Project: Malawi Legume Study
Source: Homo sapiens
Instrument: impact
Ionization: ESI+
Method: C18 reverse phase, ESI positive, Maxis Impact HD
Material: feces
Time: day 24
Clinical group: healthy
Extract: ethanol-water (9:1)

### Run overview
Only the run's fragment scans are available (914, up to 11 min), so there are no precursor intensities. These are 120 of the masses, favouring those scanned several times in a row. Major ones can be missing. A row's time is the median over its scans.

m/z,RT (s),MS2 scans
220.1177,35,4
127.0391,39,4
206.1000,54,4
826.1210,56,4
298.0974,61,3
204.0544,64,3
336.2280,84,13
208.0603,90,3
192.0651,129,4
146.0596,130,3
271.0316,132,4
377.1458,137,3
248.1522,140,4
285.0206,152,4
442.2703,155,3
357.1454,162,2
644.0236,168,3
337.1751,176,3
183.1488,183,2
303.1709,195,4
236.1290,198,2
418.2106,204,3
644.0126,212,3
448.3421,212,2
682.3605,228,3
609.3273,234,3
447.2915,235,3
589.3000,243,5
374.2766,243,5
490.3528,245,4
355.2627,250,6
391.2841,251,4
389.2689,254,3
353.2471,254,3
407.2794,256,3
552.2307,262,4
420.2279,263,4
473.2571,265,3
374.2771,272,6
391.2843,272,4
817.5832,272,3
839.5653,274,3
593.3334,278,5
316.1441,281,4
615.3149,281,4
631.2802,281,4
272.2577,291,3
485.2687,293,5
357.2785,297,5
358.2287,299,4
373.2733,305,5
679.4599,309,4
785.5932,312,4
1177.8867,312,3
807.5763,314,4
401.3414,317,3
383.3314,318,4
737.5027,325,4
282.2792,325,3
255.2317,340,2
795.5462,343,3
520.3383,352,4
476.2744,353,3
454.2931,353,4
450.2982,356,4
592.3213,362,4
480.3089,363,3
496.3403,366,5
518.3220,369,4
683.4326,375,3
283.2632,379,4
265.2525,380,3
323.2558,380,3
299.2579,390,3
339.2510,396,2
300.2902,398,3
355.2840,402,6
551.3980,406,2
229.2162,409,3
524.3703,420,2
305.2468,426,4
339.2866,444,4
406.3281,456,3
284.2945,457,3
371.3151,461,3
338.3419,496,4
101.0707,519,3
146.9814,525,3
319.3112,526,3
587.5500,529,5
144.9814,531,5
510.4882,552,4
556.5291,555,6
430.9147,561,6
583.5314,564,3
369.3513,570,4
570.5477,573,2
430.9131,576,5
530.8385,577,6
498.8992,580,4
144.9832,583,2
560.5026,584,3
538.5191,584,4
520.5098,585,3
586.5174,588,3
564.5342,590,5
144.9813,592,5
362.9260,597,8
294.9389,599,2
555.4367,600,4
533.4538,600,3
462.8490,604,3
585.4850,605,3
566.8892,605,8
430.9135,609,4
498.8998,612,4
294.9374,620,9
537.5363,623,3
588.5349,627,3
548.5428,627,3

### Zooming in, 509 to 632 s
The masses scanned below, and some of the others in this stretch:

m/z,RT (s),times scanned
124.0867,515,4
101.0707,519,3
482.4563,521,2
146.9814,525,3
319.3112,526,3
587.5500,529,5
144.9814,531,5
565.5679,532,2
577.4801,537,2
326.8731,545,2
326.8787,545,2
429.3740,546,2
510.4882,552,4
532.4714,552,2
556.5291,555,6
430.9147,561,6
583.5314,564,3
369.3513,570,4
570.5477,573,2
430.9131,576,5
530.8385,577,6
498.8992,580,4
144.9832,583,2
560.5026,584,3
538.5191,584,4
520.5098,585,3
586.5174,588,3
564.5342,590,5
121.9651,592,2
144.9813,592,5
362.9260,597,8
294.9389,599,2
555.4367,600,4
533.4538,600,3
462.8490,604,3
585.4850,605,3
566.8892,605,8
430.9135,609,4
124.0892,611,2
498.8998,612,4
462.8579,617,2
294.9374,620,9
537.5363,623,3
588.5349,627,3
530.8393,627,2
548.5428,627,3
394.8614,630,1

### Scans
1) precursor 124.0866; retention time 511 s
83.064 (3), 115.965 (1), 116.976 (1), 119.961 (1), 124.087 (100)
Composition C6H10N3+; not identified further. A better scan would help confirm this.

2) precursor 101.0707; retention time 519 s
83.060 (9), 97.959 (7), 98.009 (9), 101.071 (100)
C4H9N2O+; most likely C4H8N2O as [M+H]+. No structure assigned.

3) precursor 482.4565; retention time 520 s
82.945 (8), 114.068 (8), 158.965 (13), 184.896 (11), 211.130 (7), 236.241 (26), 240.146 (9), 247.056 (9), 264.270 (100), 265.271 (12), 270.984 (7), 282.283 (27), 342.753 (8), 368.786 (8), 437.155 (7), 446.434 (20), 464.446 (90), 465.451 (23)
Tentative composition C30H60NO3+. This ion alone may not settle the call.
Annotated peaks:
  464.446 C30H58NO2+
  446.434 C30H56NO+
  264.270 C18H34N+

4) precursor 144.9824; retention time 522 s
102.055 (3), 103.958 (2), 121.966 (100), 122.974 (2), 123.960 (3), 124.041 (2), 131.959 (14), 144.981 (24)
Likely inorganic or metal-containing ion.

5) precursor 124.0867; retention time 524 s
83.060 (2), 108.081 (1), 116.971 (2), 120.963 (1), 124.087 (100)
Tentative composition C6H10N3+.

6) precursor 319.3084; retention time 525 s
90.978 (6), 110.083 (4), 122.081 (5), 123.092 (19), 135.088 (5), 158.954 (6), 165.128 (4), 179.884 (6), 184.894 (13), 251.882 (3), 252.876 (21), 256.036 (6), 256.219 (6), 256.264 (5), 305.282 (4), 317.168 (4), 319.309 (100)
Tentative composition C21H39N2+. A better scan would help confirm this.

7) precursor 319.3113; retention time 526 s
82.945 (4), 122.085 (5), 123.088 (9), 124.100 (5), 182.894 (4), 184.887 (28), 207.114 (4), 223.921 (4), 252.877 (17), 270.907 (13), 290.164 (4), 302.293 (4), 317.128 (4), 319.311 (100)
Tentative composition C21H39N2+. A better scan would help confirm this.

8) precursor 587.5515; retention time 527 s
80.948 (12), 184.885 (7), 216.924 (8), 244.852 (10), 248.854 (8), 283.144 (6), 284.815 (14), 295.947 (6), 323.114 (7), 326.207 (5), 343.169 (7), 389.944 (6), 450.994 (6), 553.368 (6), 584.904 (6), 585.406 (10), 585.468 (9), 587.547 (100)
Tentative composition C36H72N2NaO2+. This ion alone may not settle the call.

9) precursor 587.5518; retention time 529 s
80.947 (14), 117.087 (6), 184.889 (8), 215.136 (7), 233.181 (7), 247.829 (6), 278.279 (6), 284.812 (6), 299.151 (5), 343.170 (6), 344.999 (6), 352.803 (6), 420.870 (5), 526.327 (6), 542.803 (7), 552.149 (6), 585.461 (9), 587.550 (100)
Tentative composition C36H72N2NaO2+. This ion alone may not settle the call.

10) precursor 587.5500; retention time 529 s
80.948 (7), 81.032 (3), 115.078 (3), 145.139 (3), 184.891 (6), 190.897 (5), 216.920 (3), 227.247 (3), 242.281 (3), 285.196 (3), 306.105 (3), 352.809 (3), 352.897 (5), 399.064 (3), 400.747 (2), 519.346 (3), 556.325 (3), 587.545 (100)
Tentative composition C36H72N2NaO2+. This ion alone may not settle the call.

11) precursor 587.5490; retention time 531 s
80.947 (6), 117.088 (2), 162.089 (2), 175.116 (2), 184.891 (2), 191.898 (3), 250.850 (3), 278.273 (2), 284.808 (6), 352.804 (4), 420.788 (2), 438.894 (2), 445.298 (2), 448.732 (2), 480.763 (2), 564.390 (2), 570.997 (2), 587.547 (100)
Tentative composition C36H72N2NaO2+. This ion alone may not settle the call.

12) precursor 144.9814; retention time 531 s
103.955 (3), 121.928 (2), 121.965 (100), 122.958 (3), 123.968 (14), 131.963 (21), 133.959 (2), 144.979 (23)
Likely inorganic or metal-containing ion.

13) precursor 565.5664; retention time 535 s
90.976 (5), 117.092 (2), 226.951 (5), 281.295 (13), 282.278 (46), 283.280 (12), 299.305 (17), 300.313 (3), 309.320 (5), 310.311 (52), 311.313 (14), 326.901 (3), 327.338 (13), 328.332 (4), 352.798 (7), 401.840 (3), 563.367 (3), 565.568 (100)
[M+H]+ of C36H72N2O2; probably N-[2-(hexadecanoylamino)ethyl]octadecanamide, CCCCCCCCCCCCCCCCCC(=O)NCCNC(=O)CCCCCCCCCCCCCCC or a near isomer.
Annotated peaks:
  565.568 C36H73N2O2+ precursor
  327.338 C20H43N2O+
  310.311 C20H40NO+
  299.305 C18H39N2O+
  282.278 C18H36NO+
  281.295 C18H37N2+
  117.092 C6H13O2+

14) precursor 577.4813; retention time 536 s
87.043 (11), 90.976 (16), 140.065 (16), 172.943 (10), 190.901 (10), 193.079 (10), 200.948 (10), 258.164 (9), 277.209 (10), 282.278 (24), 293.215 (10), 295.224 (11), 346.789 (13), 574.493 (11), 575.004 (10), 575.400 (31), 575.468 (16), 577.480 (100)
Tentative composition C34H66NaO5+. A better scan would help confirm this.

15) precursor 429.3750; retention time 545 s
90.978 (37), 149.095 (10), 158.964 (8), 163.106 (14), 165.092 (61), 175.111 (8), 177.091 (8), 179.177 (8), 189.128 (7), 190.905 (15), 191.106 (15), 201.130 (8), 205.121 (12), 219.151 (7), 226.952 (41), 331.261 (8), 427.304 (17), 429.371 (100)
Composition C29H49O2+; not identified further. A better scan would help confirm this.

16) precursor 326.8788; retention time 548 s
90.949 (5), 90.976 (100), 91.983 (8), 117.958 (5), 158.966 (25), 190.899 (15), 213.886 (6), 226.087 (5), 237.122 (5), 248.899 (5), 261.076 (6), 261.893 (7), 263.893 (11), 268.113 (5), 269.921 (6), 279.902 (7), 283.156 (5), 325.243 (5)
Likely inorganic or metal-containing ion. A better scan would help confirm this.

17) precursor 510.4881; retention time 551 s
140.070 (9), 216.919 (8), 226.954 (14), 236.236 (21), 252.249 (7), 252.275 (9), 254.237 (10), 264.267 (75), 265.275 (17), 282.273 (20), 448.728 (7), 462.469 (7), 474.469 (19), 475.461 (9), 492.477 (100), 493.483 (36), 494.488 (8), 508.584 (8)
C32H64NO3+; most likely C32H63NO3 as [M+H]+. No structure assigned. A better scan would help confirm this.
Annotated peaks:
  492.477 C32H62NO2+
  474.469 C32H60NO+
  462.469 C31H60NO+
  264.267 C18H34N+
  236.236 C16H30N+
  140.070 C7H10NO2+

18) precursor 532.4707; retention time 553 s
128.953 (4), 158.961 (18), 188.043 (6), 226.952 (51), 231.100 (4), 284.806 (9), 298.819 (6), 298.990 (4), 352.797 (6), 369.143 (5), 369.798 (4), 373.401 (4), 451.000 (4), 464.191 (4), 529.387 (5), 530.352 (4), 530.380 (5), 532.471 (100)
Appears at about the same time as scan 17, and the two masses fit one molecule, C32H63NO3, as [M+H]+ there and [M+Na]+ here. That would make the ion C32H63NNaO3+.

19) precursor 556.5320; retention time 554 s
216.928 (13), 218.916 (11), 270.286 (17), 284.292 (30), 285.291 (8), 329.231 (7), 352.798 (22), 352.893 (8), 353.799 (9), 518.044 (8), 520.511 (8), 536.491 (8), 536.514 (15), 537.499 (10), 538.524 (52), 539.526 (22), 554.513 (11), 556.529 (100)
Tentative composition C34H70NO4+.

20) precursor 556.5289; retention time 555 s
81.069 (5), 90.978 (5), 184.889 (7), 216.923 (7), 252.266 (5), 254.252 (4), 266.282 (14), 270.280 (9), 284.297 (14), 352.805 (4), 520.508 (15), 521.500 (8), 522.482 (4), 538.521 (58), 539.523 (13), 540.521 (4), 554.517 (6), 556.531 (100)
Tentatively the lipid Cer 34:0;O3 (C34H69NO4, [M+H]+).
Annotated peaks:
  556.531 C34H70NO4+ precursor
  538.521 C34H68NO3+
  520.508 C34H66NO2+
  270.280 C17H36NO+
  81.069 C6H9+

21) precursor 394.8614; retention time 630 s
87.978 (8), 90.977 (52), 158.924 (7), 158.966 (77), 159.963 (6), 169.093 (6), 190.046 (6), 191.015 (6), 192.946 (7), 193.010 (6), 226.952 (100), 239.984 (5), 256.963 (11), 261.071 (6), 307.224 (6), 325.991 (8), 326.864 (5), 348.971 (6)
Likely inorganic or metal-containing ion.

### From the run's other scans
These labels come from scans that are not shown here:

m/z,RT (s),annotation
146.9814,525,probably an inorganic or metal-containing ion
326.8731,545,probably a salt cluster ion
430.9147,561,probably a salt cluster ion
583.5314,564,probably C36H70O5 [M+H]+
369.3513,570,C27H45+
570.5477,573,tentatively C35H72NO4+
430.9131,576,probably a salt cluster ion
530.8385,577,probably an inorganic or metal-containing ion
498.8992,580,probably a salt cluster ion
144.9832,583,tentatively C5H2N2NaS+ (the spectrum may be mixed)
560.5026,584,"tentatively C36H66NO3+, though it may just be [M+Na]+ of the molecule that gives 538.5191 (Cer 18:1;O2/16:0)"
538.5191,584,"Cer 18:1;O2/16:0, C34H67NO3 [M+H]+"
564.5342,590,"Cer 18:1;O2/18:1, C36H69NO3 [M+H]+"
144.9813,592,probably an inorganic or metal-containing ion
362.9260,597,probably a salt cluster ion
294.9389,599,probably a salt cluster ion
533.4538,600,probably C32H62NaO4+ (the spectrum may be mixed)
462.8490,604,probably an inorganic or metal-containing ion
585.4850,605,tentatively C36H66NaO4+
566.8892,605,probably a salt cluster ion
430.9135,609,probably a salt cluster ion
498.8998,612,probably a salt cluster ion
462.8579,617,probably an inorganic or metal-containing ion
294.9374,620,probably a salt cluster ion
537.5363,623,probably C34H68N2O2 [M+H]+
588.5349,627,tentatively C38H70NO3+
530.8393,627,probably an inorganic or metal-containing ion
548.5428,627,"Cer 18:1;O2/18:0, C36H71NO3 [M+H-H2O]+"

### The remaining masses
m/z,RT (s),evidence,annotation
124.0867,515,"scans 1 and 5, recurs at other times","probably C6H10N3+ (perhaps background, or a peak's tail)"
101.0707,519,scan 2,probably C4H8N2O [M+H]+
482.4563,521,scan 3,tentatively C30H60NO3+
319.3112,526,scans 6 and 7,tentatively C21H39N2+
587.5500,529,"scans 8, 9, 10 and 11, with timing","probably [M+Na]+ of the molecule that gives 565.5679 (likely N-[2-(hexadecanoylamino)ethyl]octadecanamide or an isomer), usually a lab contaminant"
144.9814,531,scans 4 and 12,probably an inorganic or metal-containing ion
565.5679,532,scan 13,"likely N-[2-(hexadecanoylamino)ethyl]octadecanamide or an isomer, C36H72N2O2 [M+H]+, usually a lab contaminant"
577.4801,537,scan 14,tentatively C34H66NaO5+
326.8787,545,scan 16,probably an inorganic or metal-containing ion
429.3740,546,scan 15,probably C29H49O2+
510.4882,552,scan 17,probably C32H63NO3 [M+H]+
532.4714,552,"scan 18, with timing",probably [M+Na]+ of the molecule that gives 510.4882 (C32H63NO3)
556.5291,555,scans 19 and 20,"tentatively Cer 34:0;O3, C34H69NO4 [M+H]+"
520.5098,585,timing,probably [M+H-H2O]+ of the molecule that gives 538.5191 (Cer 18:1;O2/16:0)
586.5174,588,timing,probably [M+Na]+ of the molecule that gives 564.5342 (Cer 18:1;O2/18:1)
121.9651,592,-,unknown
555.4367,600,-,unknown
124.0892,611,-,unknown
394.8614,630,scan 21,probably an inorganic or metal-containing ion

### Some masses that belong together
- At 532 s, 2 masses probably come from one molecule, likely N-[2-(hexadecanoylamino)ethyl]octadecanamide or an isomer (C36H72N2O2), usually a lab contaminant: 565.5679 [M+H]+ and 587.5500 [M+Na]+.
- At 552 s, 2 masses probably come from one molecule, C32H63NO3: 510.4882 [M+H]+ and 532.4714 [M+Na]+.
- At 584 s, 2 masses probably come from one molecule, Cer 18:1;O2/16:0 (C34H67NO3): 538.5191 [M+H]+ and 520.5098 [M+H-H2O]+.
- At 590 s, 2 masses probably come from one molecule, Cer 18:1;O2/18:1 (C36H69NO3): 564.5342 [M+H]+ and 586.5174 [M+Na]+.